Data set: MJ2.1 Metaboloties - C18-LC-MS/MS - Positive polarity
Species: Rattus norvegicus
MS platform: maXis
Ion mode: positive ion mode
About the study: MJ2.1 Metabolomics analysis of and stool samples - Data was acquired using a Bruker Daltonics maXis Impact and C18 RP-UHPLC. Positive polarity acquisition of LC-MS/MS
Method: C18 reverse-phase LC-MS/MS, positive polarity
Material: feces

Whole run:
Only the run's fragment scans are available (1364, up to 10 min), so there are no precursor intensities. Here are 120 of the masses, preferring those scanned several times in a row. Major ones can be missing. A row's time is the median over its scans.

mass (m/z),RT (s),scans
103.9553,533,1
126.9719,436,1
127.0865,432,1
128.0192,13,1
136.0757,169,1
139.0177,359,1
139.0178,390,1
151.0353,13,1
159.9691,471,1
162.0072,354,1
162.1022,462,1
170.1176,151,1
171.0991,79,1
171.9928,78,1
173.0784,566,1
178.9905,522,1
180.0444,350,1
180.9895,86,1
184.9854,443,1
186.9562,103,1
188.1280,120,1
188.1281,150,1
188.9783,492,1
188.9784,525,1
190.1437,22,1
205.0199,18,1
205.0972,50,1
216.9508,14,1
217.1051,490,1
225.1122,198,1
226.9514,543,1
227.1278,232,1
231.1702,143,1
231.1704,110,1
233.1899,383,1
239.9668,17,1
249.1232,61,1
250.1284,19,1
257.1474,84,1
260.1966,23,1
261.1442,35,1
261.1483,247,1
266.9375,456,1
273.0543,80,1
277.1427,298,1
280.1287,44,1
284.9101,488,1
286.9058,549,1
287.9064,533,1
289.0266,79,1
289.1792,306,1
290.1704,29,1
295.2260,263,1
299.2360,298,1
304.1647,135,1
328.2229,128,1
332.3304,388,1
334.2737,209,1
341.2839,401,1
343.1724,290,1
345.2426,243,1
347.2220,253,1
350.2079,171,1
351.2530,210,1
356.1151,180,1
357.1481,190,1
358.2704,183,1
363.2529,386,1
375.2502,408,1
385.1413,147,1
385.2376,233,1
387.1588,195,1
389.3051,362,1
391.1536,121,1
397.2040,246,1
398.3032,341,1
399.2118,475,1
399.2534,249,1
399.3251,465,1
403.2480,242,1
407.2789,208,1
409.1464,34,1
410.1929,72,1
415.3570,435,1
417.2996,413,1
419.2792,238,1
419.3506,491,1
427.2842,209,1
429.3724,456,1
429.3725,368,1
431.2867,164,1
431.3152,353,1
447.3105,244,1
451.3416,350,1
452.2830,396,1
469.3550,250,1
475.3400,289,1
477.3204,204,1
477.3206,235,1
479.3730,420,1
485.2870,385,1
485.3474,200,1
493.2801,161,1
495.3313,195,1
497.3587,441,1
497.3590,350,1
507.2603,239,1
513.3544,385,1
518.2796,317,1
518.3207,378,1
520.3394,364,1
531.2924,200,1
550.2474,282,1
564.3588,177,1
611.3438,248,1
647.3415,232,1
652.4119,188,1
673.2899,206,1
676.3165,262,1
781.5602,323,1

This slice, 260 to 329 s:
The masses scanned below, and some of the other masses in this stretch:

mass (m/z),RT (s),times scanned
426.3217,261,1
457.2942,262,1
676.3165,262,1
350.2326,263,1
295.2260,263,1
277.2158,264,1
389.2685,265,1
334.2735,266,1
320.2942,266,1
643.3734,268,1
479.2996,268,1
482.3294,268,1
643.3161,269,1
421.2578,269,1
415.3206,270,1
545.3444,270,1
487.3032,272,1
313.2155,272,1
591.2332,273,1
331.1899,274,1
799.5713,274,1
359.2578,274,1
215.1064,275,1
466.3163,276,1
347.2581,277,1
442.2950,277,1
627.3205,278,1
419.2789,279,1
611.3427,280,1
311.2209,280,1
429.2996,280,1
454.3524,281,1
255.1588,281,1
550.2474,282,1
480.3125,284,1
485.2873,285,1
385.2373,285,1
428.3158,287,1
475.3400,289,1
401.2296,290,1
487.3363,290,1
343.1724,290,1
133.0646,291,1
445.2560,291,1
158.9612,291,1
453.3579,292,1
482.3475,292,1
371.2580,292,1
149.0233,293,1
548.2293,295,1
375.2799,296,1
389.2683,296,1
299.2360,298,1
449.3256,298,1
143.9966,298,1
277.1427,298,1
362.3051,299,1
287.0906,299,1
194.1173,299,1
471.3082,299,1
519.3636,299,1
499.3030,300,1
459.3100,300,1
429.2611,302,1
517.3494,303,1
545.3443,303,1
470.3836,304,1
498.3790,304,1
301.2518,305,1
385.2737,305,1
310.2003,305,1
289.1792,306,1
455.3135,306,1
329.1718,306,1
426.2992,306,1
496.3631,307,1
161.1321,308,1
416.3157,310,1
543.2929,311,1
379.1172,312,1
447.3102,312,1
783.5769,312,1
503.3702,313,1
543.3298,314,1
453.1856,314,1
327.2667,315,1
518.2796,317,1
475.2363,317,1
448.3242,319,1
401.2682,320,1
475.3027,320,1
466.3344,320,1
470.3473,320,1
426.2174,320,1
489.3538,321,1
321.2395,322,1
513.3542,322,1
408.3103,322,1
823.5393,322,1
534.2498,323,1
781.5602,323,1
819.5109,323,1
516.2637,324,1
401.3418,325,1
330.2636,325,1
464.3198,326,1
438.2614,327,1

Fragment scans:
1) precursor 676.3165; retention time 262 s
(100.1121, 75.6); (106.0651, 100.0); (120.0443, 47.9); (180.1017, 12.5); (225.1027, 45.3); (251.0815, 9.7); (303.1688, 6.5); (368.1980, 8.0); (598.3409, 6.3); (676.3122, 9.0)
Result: Fragments with one fitting formula: 106.0651 C7H8N+, 100.1121 C6H14N+.

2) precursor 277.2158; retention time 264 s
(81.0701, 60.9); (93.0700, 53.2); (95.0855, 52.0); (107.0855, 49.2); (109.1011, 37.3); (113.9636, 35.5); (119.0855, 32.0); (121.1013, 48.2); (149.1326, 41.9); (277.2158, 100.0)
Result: Composition C18H29O2+; not identified further.
Fragment ions: m/z 277.2158 precursor; m/z 149.1326 C11H17+; m/z 121.1013 C9H13+; m/z 119.0855 C9H11+; m/z 109.1011 C8H13+; m/z 107.0855 C8H11+; m/z 95.0855 C7H11+; m/z 93.0700 C7H9+; m/z 81.0701 C6H9+

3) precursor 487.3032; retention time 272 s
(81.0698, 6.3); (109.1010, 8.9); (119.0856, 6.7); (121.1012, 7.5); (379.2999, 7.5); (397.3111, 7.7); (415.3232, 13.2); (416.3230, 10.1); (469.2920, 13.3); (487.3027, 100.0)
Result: C27H44NaO6+; most likely C27H44O6 as [M+Na]+. No structure assigned.
Fragment ions: m/z 487.3027 precursor; m/z 469.2920 C27H42NaO5+ loss of H2O; m/z 121.1012 C9H13+; m/z 119.0856 C9H11+; m/z 109.1010 C8H13+; m/z 81.0698 C6H9+
Structure candidates for C27H44O6 [M+Na]+, most likely first: Ecdysone, CC(C(O)CCC(C)(C)O)C1CCC2(O)C3=CC(=O)C4CC(O)C(O)CC4(C)C3CCC12C 0.15; CC(C)(O)CCC(O)C(C)(O)C1CCC2C3=CC(=O)C4CC(O)C(O)CC4(C)C3CCC21C 0.11; Ponasterone A, CC(C)CCC(O)C(C)(O)C1CCC2(O)C3=CC(=O)C4CC(O)C(O)CC4(C)C3CCC12C 0.05; Alliogenin, CC1CCC2(OC1)OC1CC3C4CC(O)C5(O)CC(O)C(O)CC5(C)C4CCC3(C)C1C2C 0.04; something else 0.65

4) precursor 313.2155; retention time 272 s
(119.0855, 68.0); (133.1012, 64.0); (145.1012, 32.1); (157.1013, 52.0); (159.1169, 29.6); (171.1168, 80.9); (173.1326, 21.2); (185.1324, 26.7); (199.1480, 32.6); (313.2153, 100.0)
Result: Ion formula probably C21H29O2+.
Fragment ions: m/z 313.2153 precursor; m/z 199.1480 C15H19+; m/z 185.1324 C14H17+; m/z 173.1326 C13H17+; m/z 171.1168 C13H15+; m/z 159.1169 C12H15+; m/z 157.1013 C12H13+; m/z 145.1012 C11H13+; m/z 133.1012 C10H13+; m/z 119.0855 C9H11+

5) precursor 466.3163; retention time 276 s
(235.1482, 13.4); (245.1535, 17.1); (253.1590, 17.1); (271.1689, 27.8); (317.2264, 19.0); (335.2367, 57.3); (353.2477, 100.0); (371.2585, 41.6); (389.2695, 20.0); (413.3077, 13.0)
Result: C26H44NO6+; most likely C26H40O6 as [M+NH4]+. No structure assigned. Likely class: Steroids and steroid derivatives.
Fragment ions: m/z 389.2695 C24H37O4+ loss of C2H7NO2; m/z 371.2585 C24H35O3+; m/z 353.2477 C24H33O2+; m/z 335.2367 C24H31O+; m/z 317.2264 C24H29+; m/z 253.1590 C18H21O+; m/z 245.1535 C16H21O2+; m/z 235.1482 C18H19+

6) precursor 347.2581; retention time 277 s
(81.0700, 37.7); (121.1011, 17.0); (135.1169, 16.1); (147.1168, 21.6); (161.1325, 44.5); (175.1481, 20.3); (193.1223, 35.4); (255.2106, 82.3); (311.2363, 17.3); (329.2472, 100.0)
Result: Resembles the [M+H-H2O]+ spectrum of ChenoDeoxyCholic acid (CC(CCC(=O)O)C1CCC2C3C(O)CC4CC(O)CCC4(C)C3CCC12C, m/z 375.2894); the precursor differs by -C2H4. Ion formula C22H35O3+. The scaffold is a hypothesis.
Fragment ions: m/z 329.2472 C22H33O2+ loss of H2O; m/z 311.2363 C22H31O+ loss of 2 H2O; m/z 193.1223 C12H17O2+; m/z 175.1481 C13H19+; m/z 161.1325 C12H17+; m/z 147.1168 C11H15+; m/z 135.1169 C10H15+; m/z 121.1011 C9H13+; m/z 81.0700 C6H9+

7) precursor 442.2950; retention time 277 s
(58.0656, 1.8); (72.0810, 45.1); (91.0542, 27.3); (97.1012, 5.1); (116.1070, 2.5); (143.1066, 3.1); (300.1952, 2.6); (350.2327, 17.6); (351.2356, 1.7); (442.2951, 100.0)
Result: Ion formula probably C27H40NO4+.
Fragment ions: m/z 442.2951 precursor; m/z 350.2327 C20H32NO4+ loss of C7H8; m/z 300.1952 C19H26NO2+; m/z 143.1066 C8H15O2+; m/z 116.1070 C6H14NO+; m/z 97.1012 C7H13+; m/z 91.0542 C7H7+; m/z 72.0810 C4H10N+
Structure candidates for C27H40NO4 [M]+, most likely first: CC(C)(CC(C)(C)c1ccc(OCCOCC[N+](C)(C)Cc2ccccc2)cc1)C(=O)O (in silico) 0.12; something else 0.88

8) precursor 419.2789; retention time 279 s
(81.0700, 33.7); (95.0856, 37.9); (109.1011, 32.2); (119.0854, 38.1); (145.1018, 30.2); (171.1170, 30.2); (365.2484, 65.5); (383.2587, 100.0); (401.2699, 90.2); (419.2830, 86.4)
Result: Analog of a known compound (CC(CCC(=O)O)C1CCC2C3C(=O)CC4CC(=O)CCC4(C)C3CCC12C); mass difference +30.0106, +CH2O. Ion C25H39O5+, neutral C25H38O5. The link is tentative.
Fragment ions: m/z 419.2830 precursor; m/z 401.2699 C25H37O4+ loss of H2O; m/z 383.2587 C25H35O3+ loss of 2 H2O; m/z 365.2484 C25H33O2+ loss of 3 H2O; m/z 171.1170 C13H15+; m/z 145.1018 C11H13+; m/z 119.0854 C9H11+; m/z 109.1011 C8H13+; m/z 95.0856 C7H11+; m/z 81.0700 C6H9+

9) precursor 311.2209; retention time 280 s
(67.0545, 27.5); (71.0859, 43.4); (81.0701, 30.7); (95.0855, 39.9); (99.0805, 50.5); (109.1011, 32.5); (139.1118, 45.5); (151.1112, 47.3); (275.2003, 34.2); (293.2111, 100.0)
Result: Composition C18H31O4+; not identified further.
Fragment ions: m/z 293.2111 C18H29O3+ loss of H2O; m/z 275.2003 C18H27O2+ loss of 2 H2O; m/z 151.1112 C10H15O+; m/z 139.1118 C9H15O+; m/z 109.1011 C8H13+; m/z 99.0805 C6H11O+; m/z 95.0855 C7H11+; m/z 81.0701 C6H9+; m/z 71.0859 C5H11+; m/z 67.0545 C5H7+

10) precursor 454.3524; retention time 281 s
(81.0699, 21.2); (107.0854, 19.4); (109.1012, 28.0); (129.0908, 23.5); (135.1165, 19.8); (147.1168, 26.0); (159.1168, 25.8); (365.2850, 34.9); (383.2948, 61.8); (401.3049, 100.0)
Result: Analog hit: 3-Dehydrocholic acid | CC(CCC(=O)O)C1CCC2C3C(O)CC4CC(=O)CCC4(C)C3CC(O)C12C | [M+NH4]+ | delta +30.0470 | +C2H6. Formula C26H44O5, [M+NH4]+. The scaffold is a hypothesis.
Fragment ions: m/z 401.3049 C26H41O3+ loss of 2 H2O + NH3; m/z 383.2948 C26H39O2+; m/z 365.2850 C26H37O+; m/z 159.1168 C12H15+; m/z 147.1168 C11H15+; m/z 135.1165 C10H15+; m/z 109.1012 C8H13+; m/z 107.0854 C8H11+; m/z 81.0699 C6H9+

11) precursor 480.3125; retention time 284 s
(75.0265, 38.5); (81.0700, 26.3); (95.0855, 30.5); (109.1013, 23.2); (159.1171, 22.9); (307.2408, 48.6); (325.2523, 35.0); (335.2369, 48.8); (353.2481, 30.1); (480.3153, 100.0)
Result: C27H46NO4S+; most likely C27H45NO4S as [M+H]+. No structure assigned. Likely class: Steroids and steroid derivatives.
Fragment ions: m/z 480.3153 precursor; m/z 353.2481 C24H33O2+; m/z 335.2369 C24H31O+; m/z 325.2523 C23H33O+; m/z 159.1171 C12H15+; m/z 109.1013 C8H13+; m/z 95.0855 C7H11+; m/z 81.0700 C6H9+; m/z 75.0265 C3H7S+
Structure candidates for C27H45NO4S [M+H]+, most likely first: CSCCNC(=O)C=CC(C)C1CCC2C3C(O)C(O)C4CC(O)CCC4(C)C3CCC12C (in silico) 0.11; CSCCNC(=O)CC=C(C)C1CCC2C3C(O)CC4CC(O)CCC4(C)C3CC(O)C12C (in silico) 0.04; something else 0.85

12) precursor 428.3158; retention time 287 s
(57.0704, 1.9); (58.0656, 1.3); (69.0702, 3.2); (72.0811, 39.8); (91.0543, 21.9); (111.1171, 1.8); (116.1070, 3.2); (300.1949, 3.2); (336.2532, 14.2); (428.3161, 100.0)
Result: Composition C27H42NO3+; not identified further.
Fragment ions: m/z 428.3161 precursor; m/z 336.2532 C20H34NO3+ loss of C7H8; m/z 300.1949 C19H26NO2+; m/z 116.1070 C6H14NO+; m/z 111.1171 C8H15+; m/z 91.0543 C7H7+; m/z 72.0811 C4H10N+; m/z 69.0702 C5H9+; m/z 57.0704 C4H9+

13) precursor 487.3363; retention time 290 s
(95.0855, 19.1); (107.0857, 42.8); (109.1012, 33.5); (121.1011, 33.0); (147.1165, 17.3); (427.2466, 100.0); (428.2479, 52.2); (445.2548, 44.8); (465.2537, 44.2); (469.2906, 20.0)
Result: Fragments with one fitting formula: 147.1165 C11H15+, 121.1011 C9H13+, 109.1012 C8H13+, 107.0857 C8H11+, 95.0855 C7H11+.

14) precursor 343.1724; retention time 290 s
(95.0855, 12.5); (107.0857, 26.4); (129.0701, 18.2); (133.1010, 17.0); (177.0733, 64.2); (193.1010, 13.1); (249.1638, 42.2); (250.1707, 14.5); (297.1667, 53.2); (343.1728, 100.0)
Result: Ion formula probably C21H27O2S+.
Fragment ions: m/z 343.1728 precursor; m/z 297.1667 C20H25S+ loss of CH2O2; m/z 250.1707 C19H22+•; m/z 249.1638 C19H21+ loss of C2H6O2S; m/z 193.1010 C15H13+; m/z 177.0733 C11H13S+; m/z 133.1010 C10H13+; m/z 129.0701 C10H9+; m/z 107.0857 C8H11+; m/z 95.0855 C7H11+

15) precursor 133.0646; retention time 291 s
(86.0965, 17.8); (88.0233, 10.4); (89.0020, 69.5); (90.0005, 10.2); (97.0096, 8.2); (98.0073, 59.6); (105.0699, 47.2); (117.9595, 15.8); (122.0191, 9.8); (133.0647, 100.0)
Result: Precursor loses CO to 105.0699. Fragments with one fitting formula: 105.0699 C8H9+, 86.0965 C5H12N+. Often a marker: 86.0965 (leucine or isoleucine immonium); isomers are possible.

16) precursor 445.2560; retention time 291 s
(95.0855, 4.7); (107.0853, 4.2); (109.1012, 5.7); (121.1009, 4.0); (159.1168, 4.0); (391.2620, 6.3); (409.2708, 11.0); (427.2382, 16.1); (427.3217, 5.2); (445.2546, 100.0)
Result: Ion formula probably C24H38NaO6+. This scan alone may not settle the call.
Fragment ions: m/z 445.2546 precursor; m/z 159.1168 C12H15+; m/z 121.1009 C9H13+; m/z 109.1012 C8H13+; m/z 107.0853 C8H11+; m/z 95.0855 C7H11+

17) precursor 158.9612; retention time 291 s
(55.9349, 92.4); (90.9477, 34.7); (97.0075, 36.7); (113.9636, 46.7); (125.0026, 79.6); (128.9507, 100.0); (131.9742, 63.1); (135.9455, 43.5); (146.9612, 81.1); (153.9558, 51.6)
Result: Reads as inorganic or metal-containing ion.

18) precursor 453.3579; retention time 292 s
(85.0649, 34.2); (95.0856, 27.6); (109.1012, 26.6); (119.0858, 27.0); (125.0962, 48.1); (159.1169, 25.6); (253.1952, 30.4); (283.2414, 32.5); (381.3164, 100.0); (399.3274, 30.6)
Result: C27H48O5, [M+H]+: 5beta-Bufol or an isomer (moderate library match). CC(CCCC(C)(O)CO)C1CCC2C3C(O)CC4CC(O)CCC4(C)C3CC(O)C12C The spectrum does not separate it from CC(CO)C(O)CCC(C)C1CCC2C3C(O)CC4CC(O)CCC4(C)C3CC(O)C12C. Belongs to Lipids and lipid-like molecules / Steroids and steroid derivatives.
Fragment ions: m/z 399.3274 C27H43O2+ loss of 3 H2O; m/z 381.3164 C27H41O+; m/z 159.1169 C12H15+; m/z 119.0858 C9H11+; m/z 109.1012 C8H13+; m/z 95.0856 C7H11+

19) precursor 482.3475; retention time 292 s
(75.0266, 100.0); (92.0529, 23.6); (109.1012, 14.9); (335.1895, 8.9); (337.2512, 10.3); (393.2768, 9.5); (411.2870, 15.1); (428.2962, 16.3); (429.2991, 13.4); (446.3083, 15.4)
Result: Composition C27H48NO6+; not identified further. This scan alone may not settle the call. Some main peaks are unassigned, so the spectrum may be mixed.

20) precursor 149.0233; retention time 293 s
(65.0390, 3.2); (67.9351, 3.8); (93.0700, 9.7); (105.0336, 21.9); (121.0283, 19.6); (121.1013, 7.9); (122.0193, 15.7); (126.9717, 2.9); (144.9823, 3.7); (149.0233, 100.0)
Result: Composition C8H5O3+; not identified further.

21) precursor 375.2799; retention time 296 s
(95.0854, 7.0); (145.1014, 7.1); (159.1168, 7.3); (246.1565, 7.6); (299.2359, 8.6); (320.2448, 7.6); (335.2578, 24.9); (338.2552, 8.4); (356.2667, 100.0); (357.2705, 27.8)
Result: Fragments with one fitting formula: 159.1168 C12H15+, 145.1014 C11H13+, 95.0854 C7H11+.

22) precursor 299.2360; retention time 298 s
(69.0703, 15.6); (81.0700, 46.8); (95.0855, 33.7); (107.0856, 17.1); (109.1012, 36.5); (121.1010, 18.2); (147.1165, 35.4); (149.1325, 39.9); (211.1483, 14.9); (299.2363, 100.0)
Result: Composition C21H31O+; not identified further. This scan alone may not settle the call.
Fragment ions: m/z 299.2363 precursor; m/z 211.1483 C16H19+ loss of C5H12O; m/z 149.1325 C11H17+; m/z 147.1165 C11H15+; m/z 121.1010 C9H13+; m/z 109.1012 C8H13+; m/z 107.0856 C8H11+; m/z 95.0855 C7H11+; m/z 81.0700 C6H9+; m/z 69.0703 C5H9+
Structure candidates, most likely first: 5beta-pregnan-3,20-dione, CC(=O)C1CCC2C3CCC4CC(=O)CCC4(C)C3CCC12C as [M+H-H2O]+ 0.25; C=CC1CCC2(C)C(=CCC3C4CCC(=O)C4(C)CCC32)C1 as [M+H]+ 0.05; something else 0.70

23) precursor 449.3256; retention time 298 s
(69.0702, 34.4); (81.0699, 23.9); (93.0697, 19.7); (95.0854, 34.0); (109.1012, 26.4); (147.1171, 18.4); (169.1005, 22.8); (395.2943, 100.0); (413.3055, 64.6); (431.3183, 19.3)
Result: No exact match. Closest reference: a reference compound, CC(CCC(=O)O)C1CCC2C3C(=O)C(O)C4CC(O)CCC4(C)C3CCC12C ([M+H]+ 407.2792), shifted by +42.0470 (+C3H6). Formula C27H44O5, [M+H]+. The link is tentative.
Fragment ions: m/z 413.3055 C27H41O3+ loss of 2 H2O; m/z 395.2943 C27H39O2+ loss of 3 H2O; m/z 169.1005 C13H13+; m/z 147.1171 C11H15+; m/z 109.1012 C8H13+; m/z 95.0854 C7H11+; m/z 93.0697 C7H9+; m/z 81.0699 C6H9+

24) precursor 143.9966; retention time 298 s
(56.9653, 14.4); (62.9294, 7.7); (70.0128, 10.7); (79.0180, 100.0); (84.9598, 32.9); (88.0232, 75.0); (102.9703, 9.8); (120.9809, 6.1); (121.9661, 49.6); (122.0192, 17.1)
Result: Fragments with one fitting formula: 79.0180 C5H3O+.

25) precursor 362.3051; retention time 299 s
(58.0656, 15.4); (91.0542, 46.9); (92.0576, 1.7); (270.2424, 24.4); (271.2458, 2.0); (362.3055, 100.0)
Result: Likely C[N+](C)(CCCCCCCCCCCCCC(=O)O)Cc1ccccc1 or a close isomer (C23H40NO2, [M]+). Likely class: Benzene and substituted derivatives.
Fragment ions: m/z 362.3055 precursor; m/z 270.2424 C16H32NO2+ loss of C7H8; m/z 91.0542 C7H7+; m/z 58.0656 C3H8N+

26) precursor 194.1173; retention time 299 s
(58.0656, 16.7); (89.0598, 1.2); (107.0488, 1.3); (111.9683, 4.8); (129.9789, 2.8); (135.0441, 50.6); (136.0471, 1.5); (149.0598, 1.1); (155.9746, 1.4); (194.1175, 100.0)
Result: Tentatively (4-carboxyphenyl)methyl-trimethylazanium, C[N+](C)(C)Cc1ccc(C(=O)O)cc1 (C11H16NO2, [M]+).
Fragment ions: m/z 194.1175 precursor; m/z 135.0441 C8H7O2+ loss of C3H9N; m/z 58.0656 C3H8N+
Structure candidates for C11H16NO2 [M]+, most likely first: (4-carboxyphenyl)methyl-trimethylazanium, C[N+](C)(C)Cc1ccc(C(=O)O)cc1 0.57; (3-carboxyphenyl)methyl-trimethylazanium, C[N+](C)(C)Cc1cccc(C(=O)O)c1 0.06; something else 0.37

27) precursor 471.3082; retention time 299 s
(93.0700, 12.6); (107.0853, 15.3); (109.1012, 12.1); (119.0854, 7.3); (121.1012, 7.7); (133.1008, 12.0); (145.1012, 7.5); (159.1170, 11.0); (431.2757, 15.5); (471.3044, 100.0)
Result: Comes out with scan 23, and the two masses fit one molecule, C27H44O5, as [M+H]+ there and [M+Na]+ here. Going by this scan only: Fragments with one fitting formula: 159.1170 C12H15+, 145.1012 C11H13+, 133.1008 C10H13+, 121.1012 C9H13+, 119.0854 C9H11+, 109.1012 C8H13+, 107.0853 C8H11+, 93.0700 C7H9+. Candidate ion formulas, none certain: C22H48O8P+, score 0.50; C24H43N2O7+, score 0.15.

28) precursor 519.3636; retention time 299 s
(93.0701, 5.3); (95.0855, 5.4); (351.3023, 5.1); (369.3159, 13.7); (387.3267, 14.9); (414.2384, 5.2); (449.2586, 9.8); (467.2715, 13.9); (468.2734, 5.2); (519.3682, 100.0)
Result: Fragments with one fitting formula: 95.0855 C7H11+, 93.0701 C7H9+.

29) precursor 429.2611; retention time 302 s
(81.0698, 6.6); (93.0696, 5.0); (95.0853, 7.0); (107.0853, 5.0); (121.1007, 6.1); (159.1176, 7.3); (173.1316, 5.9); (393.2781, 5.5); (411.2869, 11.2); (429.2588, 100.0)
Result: C24H38NaO5+; most likely C24H38O5 as [M+Na]+. No structure assigned.
Fragment ions: m/z 429.2588 precursor; m/z 173.1316 C13H17+; m/z 159.1176 C12H15+; m/z 121.1007 C9H13+; m/z 107.0853 C8H11+; m/z 95.0853 C7H11+; m/z 93.0696 C7H9+; m/z 81.0698 C6H9+

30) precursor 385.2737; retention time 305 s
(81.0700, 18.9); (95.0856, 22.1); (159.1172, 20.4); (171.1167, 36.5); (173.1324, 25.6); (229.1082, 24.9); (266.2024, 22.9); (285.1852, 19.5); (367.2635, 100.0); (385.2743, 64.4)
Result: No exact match. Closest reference: 1beta,3alpha,7alpha-Trihydroxy-5beta-cholan-24-oic Acid, CC(CCC(=O)O)C1CCC2C3C(O)CC4CC(O)CC(O)C4(C)C3CCC12C ([M+H-2H2O]+ 373.2737), shifted by +12.0000 (+C). That gives C25H37O3+. The link is tentative.
Fragment ions: m/z 385.2743 precursor; m/z 367.2635 C25H35O2+ loss of H2O; m/z 285.1852 C19H25O2+; m/z 266.2024 C20H26+•; m/z 173.1324 C13H17+; m/z 171.1167 C13H15+; m/z 159.1172 C12H15+; m/z 95.0856 C7H11+

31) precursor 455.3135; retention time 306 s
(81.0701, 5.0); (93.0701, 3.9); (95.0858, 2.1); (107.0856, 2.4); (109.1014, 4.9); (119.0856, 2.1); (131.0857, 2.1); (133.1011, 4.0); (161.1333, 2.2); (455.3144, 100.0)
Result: Composition C27H44NaO4+; not identified further. Likely class: Steroids and steroid derivatives. Another ion of the same compound would help confirm this.
Fragment ions: m/z 455.3144 precursor; m/z 161.1333 C12H17+; m/z 133.1011 C10H13+; m/z 131.0857 C10H11+; m/z 119.0856 C9H11+; m/z 109.1014 C8H13+; m/z 107.0856 C8H11+; m/z 95.0858 C7H11+; m/z 93.0701 C7H9+; m/z 81.0701 C6H9+

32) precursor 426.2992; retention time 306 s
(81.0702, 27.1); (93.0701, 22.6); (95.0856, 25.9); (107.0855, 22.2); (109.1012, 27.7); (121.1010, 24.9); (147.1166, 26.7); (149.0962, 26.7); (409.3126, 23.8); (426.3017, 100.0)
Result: Composition C27H40NO3+; not identified further.
Fragment ions: m/z 426.3017 precursor; m/z 149.0962 C10H13O+; m/z 147.1166 C11H15+; m/z 121.1010 C9H13+; m/z 109.1012 C8H13+; m/z 107.0855 C8H11+; m/z 95.0856 C7H11+; m/z 93.0701 C7H9+; m/z 81.0702 C6H9+

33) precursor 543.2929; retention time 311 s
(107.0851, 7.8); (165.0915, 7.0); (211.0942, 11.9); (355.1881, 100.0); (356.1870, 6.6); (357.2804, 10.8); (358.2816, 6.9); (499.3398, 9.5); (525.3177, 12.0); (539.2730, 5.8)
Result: C29H44NaO8+; most likely C29H44O8 as [M+Na]+. No structure assigned.
Fragment ions: m/z 357.2804 C24H37O2+; m/z 355.1881 C20H28NaO4+; m/z 211.0942 C9H16NaO4+; m/z 165.0915 C10H13O2+; m/z 107.0851 C8H11+

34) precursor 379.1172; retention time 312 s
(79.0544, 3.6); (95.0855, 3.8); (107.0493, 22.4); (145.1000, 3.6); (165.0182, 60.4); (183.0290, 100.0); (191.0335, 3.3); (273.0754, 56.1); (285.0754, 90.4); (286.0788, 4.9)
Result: C22H19O6+; most likely C22H18O6 as [M+H]+. No structure assigned. Likely class: Diarylheptanoids.
Fragment ions: m/z 285.0754 C16H13O5+ loss of C6H6O; m/z 273.0754 C15H13O5+; m/z 183.0290 C8H7O5+; m/z 165.0182 C8H5O4+; m/z 107.0493 C7H7O+
Structure candidates for C22H18O6 [M+H]+, most likely first: Phelligrin A, O=C1CC(c2ccc(O)cc2)Oc2cc(O)c(Cc3ccccc3O)c(O)c21 0.13; O=C1CC(c2ccc(O)cc2)Oc2c(Cc3ccccc3O)c(O)cc(O)c21 (in silico) 0.04; something else 0.83

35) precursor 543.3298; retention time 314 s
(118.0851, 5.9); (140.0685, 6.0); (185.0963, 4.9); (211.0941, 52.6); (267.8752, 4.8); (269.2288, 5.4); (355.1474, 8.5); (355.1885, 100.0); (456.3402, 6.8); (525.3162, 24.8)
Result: Ion formula probably C30H48NaO7+.
Fragment ions: m/z 525.3162 C30H46NaO6+ loss of H2O; m/z 355.1885 C20H28NaO4+; m/z 211.0941 C9H16NaO4+; m/z 185.0963 C13H13O+
Structure candidates for C30H48O7 [M+Na]+, most likely first: Cucurbitacin IIb, CC(C)(O)CCC(=O)C(C)(O)C1C(O)CC2(C)C3CC=C4C(CC(O)C(O)C4(C)C)C3(C)C(=O)CC12C 0.44; something else 0.56

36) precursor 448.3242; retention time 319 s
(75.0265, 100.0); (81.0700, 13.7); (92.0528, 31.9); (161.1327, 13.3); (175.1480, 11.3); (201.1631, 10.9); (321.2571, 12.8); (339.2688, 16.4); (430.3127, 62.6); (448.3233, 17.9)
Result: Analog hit: Met-CDCA | CSCCC(NC(=O)CCC(C)C1CCC2C3C(O)CC4CC(O)CCC4(C)C3CCC12C)C(=O)O | [M+H-H2O]+ | delta -58.0055 | -C2H2O2. That gives C27H46NO2S+. The scaffold is a hypothesis.
Fragment ions: m/z 448.3233 precursor; m/z 430.3127 C27H44NOS+ loss of H2O; m/z 339.2688 C24H35O+; m/z 321.2571 C24H33+; m/z 201.1631 C15H21+; m/z 175.1480 C13H19+; m/z 161.1327 C12H17+; m/z 92.0528 C3H10NS+; m/z 81.0700 C6H9+; m/z 75.0265 C3H7S+

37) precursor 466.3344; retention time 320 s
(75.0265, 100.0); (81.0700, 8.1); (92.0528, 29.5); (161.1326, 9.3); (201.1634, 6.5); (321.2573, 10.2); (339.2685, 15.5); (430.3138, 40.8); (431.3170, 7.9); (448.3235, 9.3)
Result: C27H48NO3S+; most likely C27H47NO3S as [M+H]+. No structure assigned. Likely class: Steroids and steroid derivatives.
Fragment ions: m/z 448.3235 C27H46NO2S+ loss of H2O; m/z 430.3138 C27H44NOS+ loss of 2 H2O; m/z 339.2685 C24H35O+; m/z 321.2573 C24H33+; m/z 201.1634 C15H21+; m/z 161.1326 C12H17+; m/z 92.0528 C3H10NS+; m/z 81.0700 C6H9+; m/z 75.0265 C3H7S+
Structure candidates for C27H47NO3S [M+H]+, most likely first: CSCCNC(=O)CCC(C)C1CCC2C3CCC4CC(O)CCC4(C)C3CC(O)C12C 0.16; CSCCNC(=O)CCC(C)C1CCC2C3C(O)CC4CC(O)CCC4(C)C3CCC12C 0.11; CSCCNC(=O)CCC(C)C1CCC2C3CC(O)C4CC(O)CCC4(C)C3CCC12C (in silico) 0.03; something else 0.70

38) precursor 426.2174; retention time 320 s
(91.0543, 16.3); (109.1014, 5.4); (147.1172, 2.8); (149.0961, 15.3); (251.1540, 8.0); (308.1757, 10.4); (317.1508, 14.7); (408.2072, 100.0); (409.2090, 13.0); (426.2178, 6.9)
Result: C27H28N3O2+; most likely C27H27N3O2 as [M+H]+. No structure assigned.
Fragment ions: m/z 426.2178 precursor; m/z 408.2072 C27H26N3O+ loss of H2O; m/z 317.1508 C20H19N3O+•; m/z 308.1757 C19H22N3O+; m/z 251.1540 C17H19N2+; m/z 149.0961 C10H13O+; m/z 109.1014 C8H13+; m/z 91.0543 C7H7+

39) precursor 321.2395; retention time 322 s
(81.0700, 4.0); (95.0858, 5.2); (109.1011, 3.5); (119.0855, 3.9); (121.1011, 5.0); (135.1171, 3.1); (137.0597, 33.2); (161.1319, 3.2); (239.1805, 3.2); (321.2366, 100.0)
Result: Fragments with one fitting formula: 121.1011 C9H13+, 119.0855 C9H11+, 109.1011 C8H13+, 95.0858 C7H11+, 81.0700 C6H9+. Candidate ion formulas, none certain: C18H34NaO3+, score 0.15.

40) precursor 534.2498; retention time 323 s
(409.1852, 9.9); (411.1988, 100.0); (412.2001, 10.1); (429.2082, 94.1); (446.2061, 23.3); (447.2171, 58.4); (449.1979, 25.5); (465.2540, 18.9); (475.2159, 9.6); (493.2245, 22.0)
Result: No annotation.

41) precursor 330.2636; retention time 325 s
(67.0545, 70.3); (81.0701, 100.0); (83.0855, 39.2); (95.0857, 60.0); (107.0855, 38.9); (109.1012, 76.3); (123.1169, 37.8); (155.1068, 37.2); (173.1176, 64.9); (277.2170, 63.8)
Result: Composition C18H36NO4+; not identified further.
Fragment ions: m/z 277.2170 C18H29O2+ loss of 2 H2O + NH3; m/z 173.1176 C9H17O3+; m/z 155.1068 C9H15O2+; m/z 123.1169 C9H15+; m/z 109.1012 C8H13+; m/z 107.0855 C8H11+; m/z 95.0857 C7H11+; m/z 83.0855 C6H11+; m/z 81.0701 C6H9+; m/z 67.0545 C5H7+

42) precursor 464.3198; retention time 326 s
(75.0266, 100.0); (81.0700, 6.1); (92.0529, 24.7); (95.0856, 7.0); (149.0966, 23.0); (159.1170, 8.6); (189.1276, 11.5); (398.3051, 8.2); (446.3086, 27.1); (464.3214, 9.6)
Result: Ion formula probably C27H46NO3S+.
Fragment ions: m/z 464.3214 precursor; m/z 446.3086 C27H44NO2S+ loss of H2O; m/z 398.3051 C26H40NO2+; m/z 189.1276 C13H17O+; m/z 159.1170 C12H15+; m/z 149.0966 C10H13O+; m/z 95.0856 C7H11+; m/z 92.0529 C3H10NS+; m/z 81.0700 C6H9+; m/z 75.0266 C3H7S+

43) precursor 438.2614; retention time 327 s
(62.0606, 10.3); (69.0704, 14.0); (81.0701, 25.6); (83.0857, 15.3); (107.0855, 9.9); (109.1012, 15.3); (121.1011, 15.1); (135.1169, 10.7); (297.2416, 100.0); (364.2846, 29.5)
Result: LPE 15:1, C20H40NO7P, [M+H]+; lysophosphatidylethanolamine by its class-specific fragments.
Fragment ions: m/z 297.2416 C18H33O3+; m/z 135.1169 C10H15+; m/z 121.1011 C9H13+; m/z 109.1012 C8H13+; m/z 107.0855 C8H11+; m/z 83.0857 C6H11+; m/z 81.0701 C6H9+; m/z 69.0704 C5H9+; m/z 62.0606 C2H8NO+

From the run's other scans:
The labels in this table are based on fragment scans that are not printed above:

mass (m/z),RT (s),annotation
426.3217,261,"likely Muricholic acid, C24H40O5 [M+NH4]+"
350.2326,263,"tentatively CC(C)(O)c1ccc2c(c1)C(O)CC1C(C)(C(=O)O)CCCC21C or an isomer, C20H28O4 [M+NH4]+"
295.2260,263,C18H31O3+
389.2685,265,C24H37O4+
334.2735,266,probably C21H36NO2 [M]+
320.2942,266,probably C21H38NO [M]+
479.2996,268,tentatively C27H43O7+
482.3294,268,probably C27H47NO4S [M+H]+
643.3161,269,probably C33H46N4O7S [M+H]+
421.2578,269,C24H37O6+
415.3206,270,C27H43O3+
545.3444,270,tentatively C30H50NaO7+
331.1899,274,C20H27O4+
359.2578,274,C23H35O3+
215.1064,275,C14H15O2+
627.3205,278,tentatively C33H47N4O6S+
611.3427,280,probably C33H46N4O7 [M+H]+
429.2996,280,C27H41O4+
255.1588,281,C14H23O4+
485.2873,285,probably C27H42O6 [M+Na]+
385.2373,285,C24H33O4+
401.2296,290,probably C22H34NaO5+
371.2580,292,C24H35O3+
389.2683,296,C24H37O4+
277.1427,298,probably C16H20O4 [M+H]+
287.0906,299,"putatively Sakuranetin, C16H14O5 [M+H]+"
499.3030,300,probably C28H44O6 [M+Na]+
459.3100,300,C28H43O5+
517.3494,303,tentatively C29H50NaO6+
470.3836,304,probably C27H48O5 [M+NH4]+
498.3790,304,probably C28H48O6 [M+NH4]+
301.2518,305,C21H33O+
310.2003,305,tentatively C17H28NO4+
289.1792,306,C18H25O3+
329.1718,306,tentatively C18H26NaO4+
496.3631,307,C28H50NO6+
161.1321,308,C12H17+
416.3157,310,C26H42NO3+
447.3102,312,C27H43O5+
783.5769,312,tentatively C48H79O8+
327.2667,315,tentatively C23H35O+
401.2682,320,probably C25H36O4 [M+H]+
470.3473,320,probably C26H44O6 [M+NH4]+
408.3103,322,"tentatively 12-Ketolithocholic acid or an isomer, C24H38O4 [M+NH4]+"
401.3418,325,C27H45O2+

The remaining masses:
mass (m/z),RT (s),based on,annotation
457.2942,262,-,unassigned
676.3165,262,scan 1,unassigned
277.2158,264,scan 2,C18H29O2+
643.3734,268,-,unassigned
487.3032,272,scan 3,probably C27H44O6 [M+Na]+
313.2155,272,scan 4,tentatively C21H29O2+
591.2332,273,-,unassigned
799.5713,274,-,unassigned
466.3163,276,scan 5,probably C26H40O6 [M+NH4]+
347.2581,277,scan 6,C22H35O3+
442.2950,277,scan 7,tentatively C27H40NO4+
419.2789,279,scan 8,C25H39O5+
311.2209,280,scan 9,C18H31O4+
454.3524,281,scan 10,probably C26H44O5 [M+NH4]+
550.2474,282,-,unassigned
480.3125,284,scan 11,probably C27H45NO4S [M+H]+
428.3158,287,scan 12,C27H42NO3+
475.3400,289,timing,probably [M+Na]+ of the molecule that gives 453.3579 (tentatively 5beta-Bufol or an isomer)
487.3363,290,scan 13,unassigned
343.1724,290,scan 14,tentatively C21H27O2S+
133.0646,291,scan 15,unassigned
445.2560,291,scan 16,tentatively C24H38NaO6+
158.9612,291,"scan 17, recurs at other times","probably an inorganic or metal-containing ion (perhaps background, or a peak's tail)"
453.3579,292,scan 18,"tentatively 5beta-Bufol or an isomer, C27H48O5 [M+H]+"
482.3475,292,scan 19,probably C27H48NO6+ (the spectrum may be mixed)
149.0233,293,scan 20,probably C8H5O3+
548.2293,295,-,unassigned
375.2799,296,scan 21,unassigned
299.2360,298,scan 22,probably C21H31O+
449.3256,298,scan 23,probably C27H44O5 [M+H]+
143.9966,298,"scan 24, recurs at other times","unassigned (perhaps background, or a peak's tail)"
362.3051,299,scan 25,"likely C[N+](C)(CCCCCCCCCCCCCC(=O)O)Cc1ccccc1 or an isomer, C23H40NO2 [M]+"
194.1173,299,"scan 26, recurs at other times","tentatively (4-carboxyphenyl)methyl-trimethylazanium, C11H16NO2 [M]+, usually a lab contaminant (perhaps background, or a peak's tail)"
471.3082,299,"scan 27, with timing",probably [M+Na]+ of the molecule that gives 449.3256 (C27H44O5)
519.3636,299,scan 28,unassigned
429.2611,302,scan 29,probably C24H38O5 [M+Na]+
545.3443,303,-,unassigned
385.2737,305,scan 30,C25H37O3+
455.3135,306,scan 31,probably C27H44NaO4+
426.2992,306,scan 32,C27H40NO3+
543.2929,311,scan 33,probably C29H44O8 [M+Na]+
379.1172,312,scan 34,probably C22H18O6 [M+H]+
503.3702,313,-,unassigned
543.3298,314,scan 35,tentatively C30H48NaO7+
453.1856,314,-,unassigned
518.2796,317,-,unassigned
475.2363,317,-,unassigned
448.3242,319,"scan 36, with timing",probably [M+H-H2O]+ of the molecule that gives 466.3344 (C27H47NO3S)
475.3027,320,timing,probably [M+Na]+ of the molecule that gives 470.3473 (C26H44O6)
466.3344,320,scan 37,probably C27H47NO3S [M+H]+
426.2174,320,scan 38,probably C27H27N3O2 [M+H]+
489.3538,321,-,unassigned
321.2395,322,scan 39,unassigned
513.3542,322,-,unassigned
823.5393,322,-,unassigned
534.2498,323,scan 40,unassigned
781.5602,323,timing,probably [2M+H]+ of the molecule that gives 408.3103 (tentatively 12-Ketolithocholic acid or an isomer)
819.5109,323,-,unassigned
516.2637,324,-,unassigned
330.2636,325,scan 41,C18H36NO4+
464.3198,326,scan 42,tentatively C27H46NO3S+
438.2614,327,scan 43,"LPE 15:1, C20H40NO7P [M+H]+"

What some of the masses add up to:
- At 292 s, 2 masses probably come from one molecule, tentatively 5beta-Bufol or an isomer (C27H48O5): 453.3579 [M+H]+ and 475.3400 [M+Na]+.
- At 298 s, 2 masses probably come from one molecule, C27H44O5: 449.3256 [M+H]+ and 471.3082 [M+Na]+.
- At 320 s, 2 masses probably come from one molecule, C27H47NO3S: 466.3344 [M+H]+ and 448.3242 [M+H-H2O]+.
- At 320 s, 2 masses probably come from one molecule, C26H44O6: 470.3473 [M+NH4]+ and 475.3027 [M+Na]+.
- At 322 s, 2 masses probably come from one molecule, tentatively 12-Ketolithocholic acid or an isomer (C24H38O4): 408.3103 [M+NH4]+ and 781.5602 [2M+H]+.